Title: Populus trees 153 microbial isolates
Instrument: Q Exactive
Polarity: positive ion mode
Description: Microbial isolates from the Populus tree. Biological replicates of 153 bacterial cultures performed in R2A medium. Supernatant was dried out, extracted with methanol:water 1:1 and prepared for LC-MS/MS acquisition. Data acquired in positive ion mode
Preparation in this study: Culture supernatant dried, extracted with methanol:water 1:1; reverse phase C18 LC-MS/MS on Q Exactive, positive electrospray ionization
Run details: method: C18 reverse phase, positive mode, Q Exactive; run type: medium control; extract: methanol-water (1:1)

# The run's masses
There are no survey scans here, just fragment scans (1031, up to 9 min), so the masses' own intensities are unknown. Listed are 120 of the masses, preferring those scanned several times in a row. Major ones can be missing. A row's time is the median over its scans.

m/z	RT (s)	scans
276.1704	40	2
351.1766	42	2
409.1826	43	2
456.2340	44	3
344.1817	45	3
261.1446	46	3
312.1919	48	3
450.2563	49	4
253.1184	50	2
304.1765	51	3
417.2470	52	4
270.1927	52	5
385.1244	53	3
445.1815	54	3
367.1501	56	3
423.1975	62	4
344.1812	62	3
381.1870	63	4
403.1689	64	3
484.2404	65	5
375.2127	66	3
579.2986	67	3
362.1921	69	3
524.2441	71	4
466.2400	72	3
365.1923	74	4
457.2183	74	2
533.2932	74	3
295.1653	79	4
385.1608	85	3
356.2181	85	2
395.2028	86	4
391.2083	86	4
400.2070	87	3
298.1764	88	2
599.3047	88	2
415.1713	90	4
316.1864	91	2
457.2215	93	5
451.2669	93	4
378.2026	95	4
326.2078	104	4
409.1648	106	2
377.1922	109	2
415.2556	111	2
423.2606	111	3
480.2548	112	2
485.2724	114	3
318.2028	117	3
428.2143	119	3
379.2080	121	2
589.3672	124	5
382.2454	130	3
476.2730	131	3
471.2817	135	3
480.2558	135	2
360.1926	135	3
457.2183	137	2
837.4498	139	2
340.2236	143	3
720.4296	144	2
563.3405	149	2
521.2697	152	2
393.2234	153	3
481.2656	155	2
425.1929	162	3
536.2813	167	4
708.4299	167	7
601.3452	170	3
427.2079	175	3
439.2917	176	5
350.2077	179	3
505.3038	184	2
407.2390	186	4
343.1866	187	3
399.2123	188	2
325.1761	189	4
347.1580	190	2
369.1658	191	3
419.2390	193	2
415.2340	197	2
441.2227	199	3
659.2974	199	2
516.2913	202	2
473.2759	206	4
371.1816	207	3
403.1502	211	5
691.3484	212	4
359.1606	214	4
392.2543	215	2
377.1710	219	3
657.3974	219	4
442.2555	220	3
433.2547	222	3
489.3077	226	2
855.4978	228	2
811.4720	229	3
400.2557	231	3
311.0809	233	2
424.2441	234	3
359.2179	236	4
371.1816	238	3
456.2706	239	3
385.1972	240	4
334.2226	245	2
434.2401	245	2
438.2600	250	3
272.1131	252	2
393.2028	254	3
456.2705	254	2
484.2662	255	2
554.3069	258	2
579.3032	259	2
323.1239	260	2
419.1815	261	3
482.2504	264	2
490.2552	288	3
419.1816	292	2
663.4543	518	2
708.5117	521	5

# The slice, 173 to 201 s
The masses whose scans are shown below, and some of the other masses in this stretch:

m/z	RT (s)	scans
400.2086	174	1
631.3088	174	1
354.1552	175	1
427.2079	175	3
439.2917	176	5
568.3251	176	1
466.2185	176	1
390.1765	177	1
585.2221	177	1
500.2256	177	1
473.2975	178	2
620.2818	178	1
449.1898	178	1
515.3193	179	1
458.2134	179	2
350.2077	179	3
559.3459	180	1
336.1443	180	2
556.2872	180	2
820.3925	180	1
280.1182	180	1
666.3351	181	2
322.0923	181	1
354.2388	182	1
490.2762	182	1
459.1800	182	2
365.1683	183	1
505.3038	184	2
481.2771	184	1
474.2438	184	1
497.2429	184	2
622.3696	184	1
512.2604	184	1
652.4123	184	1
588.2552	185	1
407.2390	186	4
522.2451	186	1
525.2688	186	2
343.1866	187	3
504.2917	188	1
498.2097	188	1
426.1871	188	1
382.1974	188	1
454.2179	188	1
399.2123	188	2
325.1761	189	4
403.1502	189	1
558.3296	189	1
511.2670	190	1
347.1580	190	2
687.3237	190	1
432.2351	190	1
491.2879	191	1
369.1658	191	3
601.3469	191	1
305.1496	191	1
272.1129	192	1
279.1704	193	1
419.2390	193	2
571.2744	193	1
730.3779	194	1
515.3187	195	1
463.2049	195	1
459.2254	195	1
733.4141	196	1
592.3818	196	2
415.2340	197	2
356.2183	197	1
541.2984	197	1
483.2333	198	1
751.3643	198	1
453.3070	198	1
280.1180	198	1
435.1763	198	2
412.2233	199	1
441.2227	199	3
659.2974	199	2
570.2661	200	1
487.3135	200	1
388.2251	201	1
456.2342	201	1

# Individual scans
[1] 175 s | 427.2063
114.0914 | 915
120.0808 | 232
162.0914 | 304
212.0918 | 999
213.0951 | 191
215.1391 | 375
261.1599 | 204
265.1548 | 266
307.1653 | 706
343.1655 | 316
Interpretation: C20H31N2O8+; most likely C20H30N2O8 as [M+H]+. No structure assigned.
Peaks:
114.0914 = C6H12NO+
162.0914 = C10H12NO+
212.0918 = C10H14NO4+
215.1391 = C10H19N2O3+
261.1599 = C15H21N2O2+ (loss of C5H10O6)
265.1548 = C14H21N2O3+ (loss of C6H10O5)
307.1653 = C16H23N2O4+ (loss of C4H8O4)
343.1655 = C19H23N2O4+

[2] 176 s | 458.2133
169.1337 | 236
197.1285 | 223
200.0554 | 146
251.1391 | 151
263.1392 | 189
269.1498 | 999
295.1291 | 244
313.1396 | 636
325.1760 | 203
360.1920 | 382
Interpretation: C20H32N3O9+; most likely C20H31N3O9 as [M+H]+. No structure assigned.
Peaks:
169.1337 = C9H17N2O+
197.1285 = C10H17N2O2+
200.0554 = C8H10NO5+
251.1391 = C13H19N2O3+
263.1392 = C14H19N2O3+ (loss of C6H13NO6)
269.1498 = C13H21N2O4+ (loss of C7H11NO5)
295.1291 = C14H19N2O5+ (loss of C6H13NO4)
313.1396 = C14H21N2O6+ (loss of C6H11NO3)
325.1760 = C16H25N2O5+ (loss of C4H7NO4)
360.1920 = C19H26N3O4+

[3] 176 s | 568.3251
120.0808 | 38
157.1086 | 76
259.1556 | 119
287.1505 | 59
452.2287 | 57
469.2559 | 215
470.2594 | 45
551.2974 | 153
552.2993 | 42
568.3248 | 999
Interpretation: C29H42N7O5+; most likely C29H41N7O5 as [M+H]+. No structure assigned.
Peaks:
157.1086 = C6H13N4O+
259.1556 = C14H19N4O+
287.1505 = C15H19N4O2+
452.2287 = C24H30N5O4+ (loss of C5H12N2O)
469.2559 = C24H33N6O4+ (loss of C5H9NO)
551.2974 = C29H39N6O5+ (loss of NH3)
568.3248 = precursor
Chance of each structure for C29H41N7O5 [M+H]+:
CC(C)C(NC(=O)C(Cc1ccccc1)NC(=O)C(Cc1ccccc1)NC(=O)C(N)CCCNC(=N)N)C(=O)O (in silico), p=0.17
other, p=0.83

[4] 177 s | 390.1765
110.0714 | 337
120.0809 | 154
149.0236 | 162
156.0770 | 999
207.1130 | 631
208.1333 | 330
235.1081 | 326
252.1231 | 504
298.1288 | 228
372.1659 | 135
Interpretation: Tentatively NC(CO)C(=O)NC(Cc1ccccc1)C(=O)NC(Cc1cnc[nH]1)C(=O)O or a related isomer (C18H23N5O5, [M+H]+). Likely class: Polypeptides.
Peaks:
110.0714 = C5H8N3+
149.0236 = C8H5O3+
156.0770 = C6H10N3O2+
207.1130 = C11H15N2O2+ (loss of C7H9N3O3)
208.1333 = C12H18NO2+ (loss of C6H6N4O3)
235.1081 = C12H15N2O3+ (loss of C6H9N3O2)
252.1231 = C13H18NO4+ (loss of C5H6N4O)
372.1659 = C18H22N5O4+ (loss of H2O)
Chance of each structure for C18H23N5O5 [M+H]+:
NC(CO)C(=O)NC(Cc1ccccc1)C(=O)NC(Cc1cnc[nH]1)C(=O)O, p=0.33
CC(N)C(=O)NC(Cc1ccc(O)cc1)C(=O)NC(Cc1cnc[nH]1)C(=O)O, p=0.03
other, p=0.64

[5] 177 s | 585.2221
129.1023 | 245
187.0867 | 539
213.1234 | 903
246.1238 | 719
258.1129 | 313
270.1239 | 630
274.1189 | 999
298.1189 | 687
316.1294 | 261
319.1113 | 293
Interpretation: Formula candidates: C25H37N4O10S+ 0.11. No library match.

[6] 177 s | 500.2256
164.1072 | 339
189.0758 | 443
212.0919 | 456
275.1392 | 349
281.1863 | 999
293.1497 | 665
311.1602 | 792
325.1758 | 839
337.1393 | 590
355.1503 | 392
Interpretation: Small ions: 164.1072 C10H14NO+. No confident formula. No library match.

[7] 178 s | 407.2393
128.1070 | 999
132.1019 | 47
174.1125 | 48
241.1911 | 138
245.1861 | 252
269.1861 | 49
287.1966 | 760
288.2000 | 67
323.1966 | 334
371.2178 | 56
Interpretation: C18H35N2O8+; most likely C18H34N2O8 as [M+H]+. No structure assigned.
Peaks:
128.1070 = C7H14NO+
132.1019 = C6H14NO2+
174.1125 = C8H16NO3+
241.1911 = C13H25N2O2+ (loss of C5H10O6)
245.1861 = C12H25N2O3+ (loss of C6H10O5)
269.1861 = C14H25N2O3+ (loss of C4H10O5)
287.1966 = C14H27N2O4+ (loss of C4H8O4)
323.1966 = C17H27N2O4+
371.2178 = C18H31N2O6+ (loss of 2 H2O)

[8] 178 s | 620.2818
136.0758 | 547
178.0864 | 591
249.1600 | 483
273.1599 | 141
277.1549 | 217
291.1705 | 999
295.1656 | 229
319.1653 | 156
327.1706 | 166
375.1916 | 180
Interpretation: Small ions: 136.0758 C8H10NO+. Formula candidates: C30H42N3O11+ 0.19. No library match.

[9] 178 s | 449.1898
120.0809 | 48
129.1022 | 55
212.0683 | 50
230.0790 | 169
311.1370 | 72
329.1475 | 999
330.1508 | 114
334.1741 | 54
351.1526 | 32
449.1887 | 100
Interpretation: Comes out with scan 1, and the two masses fit one molecule, C20H30N2O8, as [M+H]+ there and [M+Na]+ here. That would make the ion C20H30N2NaO8+.
Peaks:
212.0683 = C11H11NNaO2+
230.0790 = C11H13NNaO3+
311.1370 = C16H20N2NaO3+ (loss of C4H10O5)
329.1475 = C16H22N2NaO4+ (loss of C4H8O4)
449.1887 = precursor

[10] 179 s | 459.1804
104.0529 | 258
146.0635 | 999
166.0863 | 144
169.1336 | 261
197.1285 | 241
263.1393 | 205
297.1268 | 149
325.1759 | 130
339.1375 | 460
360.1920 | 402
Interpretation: C20H31N2O8S+; most likely C20H30N2O8S as [M+H]+. No structure assigned. A better scan would help confirm this.
Peaks:
104.0529 = C4H10NS+
146.0635 = C6H12NOS+
166.0863 = C9H12NO2+
169.1336 = C9H17N2O+
197.1285 = C10H17N2O2+
263.1393 = C14H19N2O3+ (loss of C6H12O5S)
297.1268 = C14H21N2O3S+ (loss of C6H10O5)
325.1759 = C16H25N2O5+ (loss of C4H6O3S)
339.1375 = C16H23N2O4S+ (loss of C4H8O4)

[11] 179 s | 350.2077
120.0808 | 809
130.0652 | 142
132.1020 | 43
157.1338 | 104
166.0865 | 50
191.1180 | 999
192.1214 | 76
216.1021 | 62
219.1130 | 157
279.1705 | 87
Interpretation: Tentatively Leu-Ala-Phe, CC(C)CC(N)C(=O)NC(C)C(=O)NC(Cc1ccccc1)C(=O)O or a related isomer (C18H27N3O4, [M+H]+).
Peaks:
130.0652 = C9H8N+
132.1020 = C6H14NO2+
157.1338 = C8H17N2O+ (loss of C10H11NO3)
166.0865 = C9H12NO2+ (loss of C9H16N2O2)
191.1180 = C11H15N2O+ (loss of C7H13NO3)
216.1021 = C13H14NO2+ (loss of C5H14N2O2)
219.1130 = C12H15N2O2+ (loss of C6H13NO2)
279.1705 = C15H23N2O3+ (loss of C3H5NO)

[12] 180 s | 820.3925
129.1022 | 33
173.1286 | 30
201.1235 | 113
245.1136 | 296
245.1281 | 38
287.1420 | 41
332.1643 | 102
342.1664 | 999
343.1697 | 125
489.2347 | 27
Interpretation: Ion formula probably C38H58N7O11S+.
Peaks:
201.1235 = C9H17N2O3+
245.1136 = C10H17N2O5+
287.1420 = C13H23N2O3S+

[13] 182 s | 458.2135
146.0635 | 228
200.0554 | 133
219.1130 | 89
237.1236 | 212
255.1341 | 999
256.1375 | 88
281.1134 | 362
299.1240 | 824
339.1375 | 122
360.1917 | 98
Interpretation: Ion formula probably C20H32N3O9+. A better scan would help confirm this.
Peaks:
200.0554 = C8H10NO5+
219.1130 = C12H15N2O2+
237.1236 = C12H17N2O3+
255.1341 = C12H19N2O4+
281.1134 = C13H17N2O5+ (loss of C7H15NO4)
299.1240 = C13H19N2O6+ (loss of C7H13NO3)
360.1917 = C19H26N3O4+

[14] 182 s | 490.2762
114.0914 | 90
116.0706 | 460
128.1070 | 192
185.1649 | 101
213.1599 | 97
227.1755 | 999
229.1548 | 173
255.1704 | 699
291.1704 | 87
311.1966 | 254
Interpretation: Ion formula probably C22H40N3O9+. The call may need more than this one scan.
Peaks:
114.0914 = C6H12NO+
116.0706 = C5H10NO2+
128.1070 = C7H14NO+
185.1649 = C10H21N2O+
213.1599 = C11H21N2O2+
227.1755 = C12H23N2O2+
229.1548 = C11H21N2O3+
255.1704 = C13H23N2O3+
311.1966 = C16H27N2O4+ (loss of C6H13NO5)

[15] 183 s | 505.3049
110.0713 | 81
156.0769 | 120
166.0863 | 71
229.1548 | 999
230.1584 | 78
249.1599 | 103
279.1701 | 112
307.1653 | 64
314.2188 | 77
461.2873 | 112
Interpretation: Small ions: 156.0769 C6H10N3O2+, 110.0713 C5H8N3+. No confident formula. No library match.

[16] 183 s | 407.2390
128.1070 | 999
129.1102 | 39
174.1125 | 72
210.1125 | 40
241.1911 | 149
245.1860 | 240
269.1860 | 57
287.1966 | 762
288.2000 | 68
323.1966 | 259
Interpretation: C18H35N2O8+; most likely C18H34N2O8 as [M+H]+. No structure assigned.
Peaks:
128.1070 = C7H14NO+
174.1125 = C8H16NO3+
241.1911 = C13H25N2O2+ (loss of C5H10O6)
245.1860 = C12H25N2O3+ (loss of C6H10O5)
269.1860 = C14H25N2O3+ (loss of C4H10O5)
287.1966 = C14H27N2O4+ (loss of C4H8O4)
323.1966 = C17H27N2O4+

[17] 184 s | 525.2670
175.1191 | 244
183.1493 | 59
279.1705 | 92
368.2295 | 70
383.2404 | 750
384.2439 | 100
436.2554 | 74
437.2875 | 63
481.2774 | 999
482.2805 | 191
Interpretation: Precursor loses CO2 to 481.2774. No confident formula. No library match.

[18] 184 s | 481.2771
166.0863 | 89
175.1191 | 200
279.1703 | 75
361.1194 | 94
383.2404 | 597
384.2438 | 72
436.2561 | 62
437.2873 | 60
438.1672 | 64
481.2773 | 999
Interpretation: Precursor loses CH3NO to 436.2561. No confident formula. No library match.

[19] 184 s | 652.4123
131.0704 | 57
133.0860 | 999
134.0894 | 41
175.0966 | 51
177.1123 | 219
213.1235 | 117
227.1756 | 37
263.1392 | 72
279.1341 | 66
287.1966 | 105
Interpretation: [M+NH4]+ of C28H58O15; probably HO-PEG14-OH, OCCOCCOCCOCCOCCOCCOCCOCCOCCOCCOCCOCCOCCOCCO or a near isomer. Likely class: Organooxygen compounds.
Peaks:
131.0704 = C6H11O3+
133.0860 = C6H13O3+
175.0966 = C8H15O4+
177.1123 = C8H17O4+
Chance of each structure for C28H58O15 [M+NH4]+:
HO-PEG14-OH, OCCOCCOCCOCCOCCOCCOCCOCCOCCOCCOCCOCCOCCOCCO, p=0.35
other, p=0.65

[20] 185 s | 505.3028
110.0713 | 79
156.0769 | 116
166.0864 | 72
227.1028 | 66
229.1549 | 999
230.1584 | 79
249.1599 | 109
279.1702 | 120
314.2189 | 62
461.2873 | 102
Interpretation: Tentatively Neuromedin N (1-4), CCC(C)C(N)C(=O)N1CCCC1C(=O)NC(Cc1ccc(O)cc1)C(=O)NC(C(=O)O)C(C)CC or a related isomer (C26H40N4O6, [M+H]+). A better scan would help confirm this.
Peaks:
110.0713 = C5H8N3+
156.0769 = C6H10N3O2+
166.0864 = C9H12NO2+
227.1028 = C10H15N2O4+
229.1549 = C11H21N2O3+
249.1599 = C14H21N2O2+
279.1702 = C15H23N2O3+
461.2873 = C25H39N3O5+•

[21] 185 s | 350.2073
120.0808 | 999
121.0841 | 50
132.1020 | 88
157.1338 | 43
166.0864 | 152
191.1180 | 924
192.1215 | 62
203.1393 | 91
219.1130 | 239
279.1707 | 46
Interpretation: C18H28N3O4+; most likely C18H27N3O4 as [M+H]+. No structure assigned.
Peaks:
132.1020 = C6H14NO2+
157.1338 = C8H17N2O+ (loss of C10H11NO3)
166.0864 = C9H12NO2+ (loss of C9H16N2O2)
191.1180 = C11H15N2O+ (loss of C7H13NO3)
203.1393 = C9H19N2O3+ (loss of C9H9NO)
219.1130 = C12H15N2O2+ (loss of C6H13NO2)
279.1707 = C15H23N2O3+ (loss of C3H5NO)
Chance of each structure for C18H27N3O4 [M+H]+:
Ala-Phe-Leu, CC(C)CC(NC(=O)C(Cc1ccccc1)NC(=O)C(C)N)C(=O)O, p=0.16
Ala-Phe-Ile, CCC(C)C(NC(=O)C(Cc1ccccc1)NC(=O)C(C)N)C(=O)O, p=0.12
other, p=0.72

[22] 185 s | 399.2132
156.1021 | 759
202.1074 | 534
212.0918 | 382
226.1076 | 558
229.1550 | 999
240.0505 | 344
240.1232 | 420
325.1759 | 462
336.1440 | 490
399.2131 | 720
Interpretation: C19H31N2O7+; most likely C19H30N2O7 as [M+H]+. No structure assigned. A better scan would help confirm this.
Peaks:
156.1021 = C8H14NO2+
202.1074 = C9H16NO4+ (loss of C10H15NO3)
212.0918 = C10H14NO4+ (loss of C9H17NO3)
226.1076 = C11H16NO4+ (loss of C8H15NO3)
229.1550 = C11H21N2O3+ (loss of C8H10O4)
240.0505 = C10H10NO6+ (loss of C9H21NO)
240.1232 = C12H18NO4+ (loss of C7H13NO3)
325.1759 = C16H25N2O5+ (loss of C3H6O2)
336.1440 = C17H22NO6+
399.2131 = precursor

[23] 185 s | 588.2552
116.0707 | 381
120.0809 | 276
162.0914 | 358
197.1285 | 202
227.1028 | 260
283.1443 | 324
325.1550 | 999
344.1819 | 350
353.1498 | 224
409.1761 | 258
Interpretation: Small ions: 116.0707 C5H10NO2+. Formula candidates: C29H38N3O10+ 0.17. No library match.

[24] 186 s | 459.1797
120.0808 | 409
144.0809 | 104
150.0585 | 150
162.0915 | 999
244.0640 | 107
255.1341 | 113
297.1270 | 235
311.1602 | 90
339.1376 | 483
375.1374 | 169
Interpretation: C20H31N2O8S+; most likely C20H30N2O8S as [M+H]+. No structure assigned.
Peaks:
144.0809 = C10H10N+
150.0585 = C5H12NO2S+
162.0915 = C10H12NO+
244.0640 = C10H14NO4S+
255.1341 = C12H19N2O4+
297.1270 = C14H21N2O3S+ (loss of C6H10O5)
311.1602 = C15H23N2O5+ (loss of C5H8O3S)
339.1376 = C16H23N2O4S+ (loss of C4H8O4)
375.1374 = C19H23N2O4S+

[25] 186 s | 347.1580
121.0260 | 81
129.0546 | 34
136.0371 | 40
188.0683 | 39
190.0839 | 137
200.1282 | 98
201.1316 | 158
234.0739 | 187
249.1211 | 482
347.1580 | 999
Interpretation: C16H24N2NaO5+; most likely C16H24N2O5 as [M+Na]+. No structure assigned.
Peaks:
121.0260 = C5H6NaO2+
129.0546 = C6H9O3+
136.0371 = C5H7NNaO2+
188.0683 = C9H11NNaO2+ (loss of C7H13NO3)
190.0839 = C9H13NNaO2+ (loss of C7H11NO3)
200.1282 = C10H18NO3+ (loss of C6H6NNaO2)
234.0739 = C10H13NNaO4+ (loss of C6H11NO)
249.1211 = C11H18N2NaO3+ (loss of C5H6O2)
347.1580 = precursor

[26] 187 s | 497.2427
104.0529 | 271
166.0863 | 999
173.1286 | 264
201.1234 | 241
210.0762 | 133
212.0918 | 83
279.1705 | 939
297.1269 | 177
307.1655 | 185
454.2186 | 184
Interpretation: C23H37N4O6S+; most likely C23H36N4O6S as [M+H]+. No structure assigned. A better scan would help confirm this.
Peaks:
104.0529 = C4H10NS+
166.0863 = C9H12NO2+
173.1286 = C8H17N2O2+
201.1234 = C9H17N2O3+
210.0762 = C10H12NO4+
212.0918 = C10H14NO4+
279.1705 = C15H23N2O3+
297.1269 = C14H21N2O3S+
307.1655 = C16H23N2O4+ (loss of C7H14N2O2S)

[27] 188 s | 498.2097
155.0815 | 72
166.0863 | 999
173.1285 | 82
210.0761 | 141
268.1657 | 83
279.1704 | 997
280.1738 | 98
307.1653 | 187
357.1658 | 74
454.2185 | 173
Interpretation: Small ions: 173.1285 C8H17N2O2+, 155.0815 C7H11N2O2+. No confident formula. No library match.

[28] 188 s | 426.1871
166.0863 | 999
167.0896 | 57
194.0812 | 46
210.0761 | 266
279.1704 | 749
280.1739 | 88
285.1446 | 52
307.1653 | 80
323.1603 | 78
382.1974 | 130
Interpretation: Ion formula probably C19H28N3O8+.
Peaks:
166.0863 = C9H12NO2+
194.0812 = C10H12NO3+
210.0761 = C10H12NO4+
279.1704 = C15H23N2O3+ (loss of C4H5NO5)
285.1446 = C13H21N2O5+ (loss of C6H7NO3)
307.1653 = C16H23N2O4+ (loss of C3H5NO4)
323.1603 = C16H23N2O5+ (loss of C3H5NO3)
382.1974 = C18H28N3O6+ (loss of CO2)

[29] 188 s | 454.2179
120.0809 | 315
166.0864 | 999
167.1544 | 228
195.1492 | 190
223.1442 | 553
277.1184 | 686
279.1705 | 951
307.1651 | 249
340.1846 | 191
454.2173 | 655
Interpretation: Ion formula probably C21H32N3O8+.
Peaks:
166.0864 = C9H12NO2+
167.1544 = C10H19N2+
195.1492 = C11H19N2O+
223.1442 = C12H19N2O2+
277.1184 = C14H17N2O4+ (loss of C7H15NO4)
279.1705 = C15H23N2O3+ (loss of C6H9NO5)
307.1651 = C16H23N2O4+ (loss of C5H9NO4)
454.2173 = precursor

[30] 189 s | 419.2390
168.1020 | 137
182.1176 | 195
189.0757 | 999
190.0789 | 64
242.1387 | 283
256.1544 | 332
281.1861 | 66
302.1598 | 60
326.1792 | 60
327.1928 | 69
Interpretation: Ion formula probably C19H35N2O8+.
Peaks:
168.1020 = C9H14NO2+
182.1176 = C10H16NO2+
189.0757 = C8H13O5+
242.1387 = C12H20NO4+ (loss of C7H15NO4)
256.1544 = C13H22NO4+ (loss of C6H13NO4)
281.1861 = C15H25N2O3+ (loss of C4H10O5)
302.1598 = C14H24NO6+ (loss of C5H11NO2)
327.1928 = C16H27N2O5+ (loss of C3H8O3)

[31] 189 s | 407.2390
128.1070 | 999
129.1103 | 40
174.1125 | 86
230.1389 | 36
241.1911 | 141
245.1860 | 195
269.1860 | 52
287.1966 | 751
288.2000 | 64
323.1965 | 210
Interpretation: C18H35N2O8+; most likely C18H34N2O8 as [M+H]+. No structure assigned. A better scan would help confirm this.
Peaks:
128.1070 = C7H14NO+
174.1125 = C8H16NO3+
241.1911 = C13H25N2O2+ (loss of C5H10O6)
245.1860 = C12H25N2O3+ (loss of C6H10O5)
269.1860 = C14H25N2O3+ (loss of C4H10O5)
287.1966 = C14H27N2O4+ (loss of C4H8O4)
323.1965 = C17H27N2O4+

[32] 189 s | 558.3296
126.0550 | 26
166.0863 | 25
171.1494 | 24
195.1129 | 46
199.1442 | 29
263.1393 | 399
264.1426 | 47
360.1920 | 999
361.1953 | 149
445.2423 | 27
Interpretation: [M+H]+ of C29H43N5O6; probably CC(C)C(N)C(=O)NC(C(=O)N1CCCC1C(=O)N1CCCC1C(=O)NC(Cc1ccccc1)C(=O)O)C(C)C or a near isomer. Likely class: Polypeptides.
Peaks:
195.1129 = C10H15N2O2+
263.1393 = C14H19N2O3+
360.1920 = C19H26N3O4+ (loss of C10H18N2O2)

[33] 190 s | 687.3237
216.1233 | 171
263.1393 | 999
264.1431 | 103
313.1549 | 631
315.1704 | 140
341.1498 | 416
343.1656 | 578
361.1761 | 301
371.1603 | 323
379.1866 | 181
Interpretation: C34H47N4O11+; most likely C34H46N4O11 as [M+H]+. No structure assigned. Likely class: Carboxylic acids and derivatives.
Peaks:
216.1233 = C10H18NO4+
263.1393 = C14H19N2O3+
313.1549 = C18H21N2O3+
315.1704 = C18H23N2O3+
341.1498 = C19H21N2O4+
343.1656 = C19H23N2O4+
361.1761 = C19H25N2O5+
371.1603 = C20H23N2O5+
379.1866 = C19H27N2O6+

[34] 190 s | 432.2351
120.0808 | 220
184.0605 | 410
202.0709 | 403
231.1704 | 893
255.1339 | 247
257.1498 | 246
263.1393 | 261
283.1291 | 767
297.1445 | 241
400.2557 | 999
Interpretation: C19H34N3O8+; most likely C19H33N3O8 as [M+H]+. No structure assigned.
Peaks:
184.0605 = C8H10NO4+
202.0709 = C8H12NO5+
231.1704 = C11H23N2O3+
255.1339 = C12H19N2O4+ (loss of C7H15NO4)
257.1498 = C12H21N2O4+ (loss of C7H13NO4)
283.1291 = C13H19N2O5+ (loss of C6H15NO3)
297.1445 = C14H21N2O5+ (loss of C5H13NO3)

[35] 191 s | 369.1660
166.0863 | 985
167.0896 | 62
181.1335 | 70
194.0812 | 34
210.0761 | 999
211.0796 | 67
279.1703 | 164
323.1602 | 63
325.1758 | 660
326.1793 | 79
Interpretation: C17H25N2O7+; most likely C17H24N2O7 as [M+H]+. No structure assigned. Likely class: Carboxylic acids and derivatives.
Peaks:
166.0863 = C9H12NO2+
181.1335 = C10H17N2O+ (loss of C7H8O6)
210.0761 = C10H12NO4+ (loss of C7H13NO3)
279.1703 = C15H23N2O3+ (loss of C2H2O4)
323.1602 = C16H23N2O5+ (loss of CH2O2)
325.1758 = C16H25N2O5+ (loss of CO2)

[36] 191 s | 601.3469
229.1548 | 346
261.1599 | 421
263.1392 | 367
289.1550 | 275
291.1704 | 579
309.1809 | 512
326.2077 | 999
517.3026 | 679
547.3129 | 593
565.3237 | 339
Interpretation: Ion formula probably C28H49N4O10+.
Peaks:
229.1548 = C11H21N2O3+
261.1599 = C15H21N2O2+
263.1392 = C14H19N2O3+
289.1550 = C16H21N2O3+
291.1704 = C16H23N2O3+
309.1809 = C16H25N2O4+
326.2077 = C16H28N3O4+
547.3129 = C28H43N4O7+ (loss of 3 H2O)
565.3237 = C28H45N4O8+ (loss of 2 H2O)

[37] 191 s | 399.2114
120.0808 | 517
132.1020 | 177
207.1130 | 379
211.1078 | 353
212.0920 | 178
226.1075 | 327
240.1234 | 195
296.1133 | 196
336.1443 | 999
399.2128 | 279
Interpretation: Small ions: 132.1020 C6H14NO2+. Formula candidates: C19H31N2O7+ 0.08. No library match.

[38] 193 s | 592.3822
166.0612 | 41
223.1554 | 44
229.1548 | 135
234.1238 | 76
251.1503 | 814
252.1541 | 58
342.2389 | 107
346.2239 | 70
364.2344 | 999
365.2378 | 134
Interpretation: Tentatively CCC(C)C(NC(=O)C1CCCN1C(=O)C(Cc1cnc[nH]1)NC(=O)C(CC(C)C)NC(=O)C(N)CC(C)C)C(=O)O or a related isomer (C29H49N7O6, [M+H]+). Likely class: Polypeptides.
Peaks:
166.0612 = C7H8N3O2+
223.1554 = C11H19N4O+
229.1548 = C11H21N2O3+
234.1238 = C12H16N3O2+
251.1503 = C12H19N4O2+
342.2389 = C17H32N3O4+
364.2344 = C18H30N5O3+

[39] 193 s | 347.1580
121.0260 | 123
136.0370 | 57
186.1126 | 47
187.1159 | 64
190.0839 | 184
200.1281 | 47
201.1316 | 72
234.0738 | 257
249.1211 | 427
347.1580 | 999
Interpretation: C16H24N2NaO5+; most likely C16H24N2O5 as [M+Na]+. No structure assigned.
Peaks:
121.0260 = C5H6NaO2+
136.0370 = C5H7NNaO2+
186.1126 = C9H16NO3+ (loss of C7H8NNaO2)
190.0839 = C9H13NNaO2+ (loss of C7H11NO3)
200.1281 = C10H18NO3+ (loss of C6H6NNaO2)
234.0738 = C10H13NNaO4+ (loss of C6H11NO)
249.1211 = C11H18N2NaO3+ (loss of C5H6O2)
347.1580 = precursor

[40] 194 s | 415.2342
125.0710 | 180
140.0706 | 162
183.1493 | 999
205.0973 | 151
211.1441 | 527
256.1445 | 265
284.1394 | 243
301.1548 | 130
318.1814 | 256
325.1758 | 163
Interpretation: Tentatively CC(C)CC(NC(=O)C1CCCN1)C(=O)NC(Cc1c[nH]c2ccccc12)C(=O)O or a related isomer (C22H30N4O4, [M+H]+).
Peaks:
125.0710 = C6H9N2O+
140.0706 = C7H10NO2+
183.1493 = C10H19N2O+
205.0973 = C11H13N2O2+
211.1441 = C11H19N2O2+
256.1445 = C15H18N3O+ (loss of C7H13NO3)
284.1394 = C16H18N3O2+ (loss of C6H13NO2)
301.1548 = C17H21N2O3+ (loss of C5H10N2O)
318.1814 = C17H24N3O3+ (loss of C5H7NO)

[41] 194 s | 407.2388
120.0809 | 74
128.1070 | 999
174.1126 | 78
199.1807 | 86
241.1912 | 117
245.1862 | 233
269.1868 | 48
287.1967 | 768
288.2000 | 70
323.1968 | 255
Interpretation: C18H35N2O8+; most likely C18H34N2O8 as [M+H]+. No structure assigned.
Peaks:
128.1070 = C7H14NO+
174.1126 = C8H16NO3+
199.1807 = C11H23N2O+
241.1912 = C13H25N2O2+ (loss of C5H10O6)
245.1862 = C12H25N2O3+ (loss of C6H10O5)
269.1868 = C14H25N2O3+ (loss of C4H10O5)
287.1967 = C14H27N2O4+ (loss of C4H8O4)
323.1968 = C17H27N2O4+

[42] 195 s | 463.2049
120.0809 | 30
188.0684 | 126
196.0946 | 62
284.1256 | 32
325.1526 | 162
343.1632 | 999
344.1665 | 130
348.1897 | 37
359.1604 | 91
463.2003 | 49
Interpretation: C21H32N2NaO8+; most likely C21H32N2O8 as [M+Na]+. No structure assigned. Likely class: Carboxylic acids and derivatives. Another ion of the same compound would help confirm this.
Peaks:
188.0684 = C9H11NNaO2+
196.0946 = C8H15NNaO3+
325.1526 = C17H22N2NaO3+ (loss of C4H10O5)
343.1632 = C17H24N2NaO4+ (loss of C4H8O4)
359.1604 = C19H23N2O5+
463.2003 = precursor

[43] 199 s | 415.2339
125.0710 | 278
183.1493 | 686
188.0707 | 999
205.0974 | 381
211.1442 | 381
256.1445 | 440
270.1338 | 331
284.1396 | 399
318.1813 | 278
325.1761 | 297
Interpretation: C22H31N4O4+; most likely C22H30N4O4 as [M+H]+. No structure assigned.
Peaks:
125.0710 = C6H9N2O+
183.1493 = C10H19N2O+
188.0707 = C11H10NO2+
205.0974 = C11H13N2O2+
211.1442 = C11H19N2O2+
256.1445 = C15H18N3O+ (loss of C7H13NO3)
284.1396 = C16H18N3O2+ (loss of C6H13NO2)
318.1813 = C17H24N3O3+ (loss of C5H7NO)

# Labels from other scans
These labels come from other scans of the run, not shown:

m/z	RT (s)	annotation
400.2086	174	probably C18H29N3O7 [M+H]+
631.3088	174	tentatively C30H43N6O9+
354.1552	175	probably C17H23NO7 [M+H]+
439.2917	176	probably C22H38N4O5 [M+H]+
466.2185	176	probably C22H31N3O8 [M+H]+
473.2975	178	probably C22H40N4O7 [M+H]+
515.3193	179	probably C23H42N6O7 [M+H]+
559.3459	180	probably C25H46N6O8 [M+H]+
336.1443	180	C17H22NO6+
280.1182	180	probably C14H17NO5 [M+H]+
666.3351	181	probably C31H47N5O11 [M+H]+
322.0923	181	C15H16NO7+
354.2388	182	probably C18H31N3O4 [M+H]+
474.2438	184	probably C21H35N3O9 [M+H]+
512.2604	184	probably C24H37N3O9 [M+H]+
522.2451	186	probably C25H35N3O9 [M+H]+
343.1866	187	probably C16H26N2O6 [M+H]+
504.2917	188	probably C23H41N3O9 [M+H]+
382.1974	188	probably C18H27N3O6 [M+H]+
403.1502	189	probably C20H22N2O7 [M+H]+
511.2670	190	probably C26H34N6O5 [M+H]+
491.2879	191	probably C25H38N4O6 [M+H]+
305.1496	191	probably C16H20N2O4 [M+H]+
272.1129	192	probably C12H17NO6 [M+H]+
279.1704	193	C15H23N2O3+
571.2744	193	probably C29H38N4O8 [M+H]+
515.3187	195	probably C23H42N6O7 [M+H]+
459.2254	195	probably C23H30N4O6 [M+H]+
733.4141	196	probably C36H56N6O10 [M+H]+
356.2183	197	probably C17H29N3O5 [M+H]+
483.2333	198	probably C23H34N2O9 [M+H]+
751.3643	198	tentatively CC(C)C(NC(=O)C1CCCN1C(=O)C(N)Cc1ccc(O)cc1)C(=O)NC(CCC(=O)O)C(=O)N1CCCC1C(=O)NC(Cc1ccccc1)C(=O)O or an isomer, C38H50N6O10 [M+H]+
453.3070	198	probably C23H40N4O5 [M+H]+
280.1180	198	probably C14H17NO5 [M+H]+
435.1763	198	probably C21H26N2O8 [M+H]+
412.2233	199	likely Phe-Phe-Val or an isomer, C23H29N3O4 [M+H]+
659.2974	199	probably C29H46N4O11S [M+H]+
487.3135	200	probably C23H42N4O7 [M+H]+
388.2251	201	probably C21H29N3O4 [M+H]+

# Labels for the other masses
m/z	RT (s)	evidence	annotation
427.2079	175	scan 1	probably C20H30N2O8 [M+H]+
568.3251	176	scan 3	probably C29H41N7O5 [M+H]+
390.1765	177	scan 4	tentatively NC(CO)C(=O)NC(Cc1ccccc1)C(=O)NC(Cc1cnc[nH]1)C(=O)O or an isomer, C18H23N5O5 [M+H]+
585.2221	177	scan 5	unlabelled
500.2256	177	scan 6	unlabelled
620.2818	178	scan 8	unlabelled
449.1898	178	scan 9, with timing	probably [M+Na]+ of the molecule that gives 427.2079 (C20H30N2O8)
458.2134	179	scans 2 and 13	probably C20H31N3O9 [M+H]+
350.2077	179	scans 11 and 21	tentatively Leu-Ala-Phe or an isomer, C18H27N3O4 [M+H]+
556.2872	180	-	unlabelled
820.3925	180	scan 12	tentatively C38H58N7O11S+
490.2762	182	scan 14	tentatively C22H40N3O9+
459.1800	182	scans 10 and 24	probably C20H30N2O8S [M+H]+
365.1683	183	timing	probably [M+Na]+ of the molecule that gives 343.1866 (C16H26N2O6)
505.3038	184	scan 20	tentatively Neuromedin N (1-4) or an isomer, C26H40N4O6 [M+H]+
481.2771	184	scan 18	unlabelled
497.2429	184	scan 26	probably C23H36N4O6S [M+H]+
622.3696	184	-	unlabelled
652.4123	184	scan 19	likely HO-PEG14-OH or an isomer, C28H58O15 [M+NH4]+, usually a lab contaminant
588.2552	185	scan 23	unlabelled
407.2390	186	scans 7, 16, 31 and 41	probably C18H34N2O8 [M+H]+
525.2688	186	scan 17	unlabelled
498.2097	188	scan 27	unlabelled
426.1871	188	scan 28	tentatively C19H28N3O8+
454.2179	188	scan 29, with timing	tentatively C21H32N3O8+, though it may just be [M+Na]+ of the molecule that gives 432.2351 (C19H33N3O8)
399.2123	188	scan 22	probably C19H30N2O7 [M+H]+
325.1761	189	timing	probably [M+H]+ of the molecule that gives 347.1580 (C16H24N2O5)
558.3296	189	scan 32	likely CC(C)C(N)C(=O)NC(C(=O)N1CCCC1C(=O)N1CCCC1C(=O)NC(Cc1ccccc1)C(=O)O)C(C)C or an isomer, C29H43N5O6 [M+H]+
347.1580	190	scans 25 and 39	probably C16H24N2O5 [M+Na]+
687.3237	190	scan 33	probably C34H46N4O11 [M+H]+
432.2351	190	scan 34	probably C19H33N3O8 [M+H]+
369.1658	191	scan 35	probably C17H24N2O7 [M+H]+
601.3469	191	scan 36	tentatively C28H49N4O10+
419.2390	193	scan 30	tentatively C19H35N2O8+
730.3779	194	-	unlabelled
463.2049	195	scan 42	probably C21H32N2O8 [M+Na]+
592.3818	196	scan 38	tentatively CCC(C)C(NC(=O)C1CCCN1C(=O)C(Cc1cnc[nH]1)NC(=O)C(CC(C)C)NC(=O)C(N)CC(C)C)C(=O)O or an isomer, C29H49N7O6 [M+H]+
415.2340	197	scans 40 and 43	tentatively CC(C)CC(NC(=O)C1CCCN1)C(=O)NC(Cc1c[nH]c2ccccc12)C(=O)O or an isomer, C22H30N4O4 [M+H]+
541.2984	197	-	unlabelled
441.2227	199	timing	probably [M+H]+ of the molecule that gives 463.2049 (C21H32N2O8)
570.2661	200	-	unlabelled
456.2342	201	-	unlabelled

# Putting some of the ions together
- At 175 s, 2 masses probably come from one molecule, C20H30N2O8: 427.2079 [M+H]+ and 449.1898 [M+Na]+.
- At 187 s, 2 masses probably come from one molecule, C16H26N2O6: 343.1866 [M+H]+ and 365.1683 [M+Na]+.
- At 190 s, 2 masses probably come from one molecule, C16H24N2O5: 347.1580 [M+Na]+ and 325.1761 [M+H]+.
- At 195 s, 2 masses probably come from one molecule, C21H32N2O8: 463.2049 [M+Na]+ and 441.2227 [M+H]+.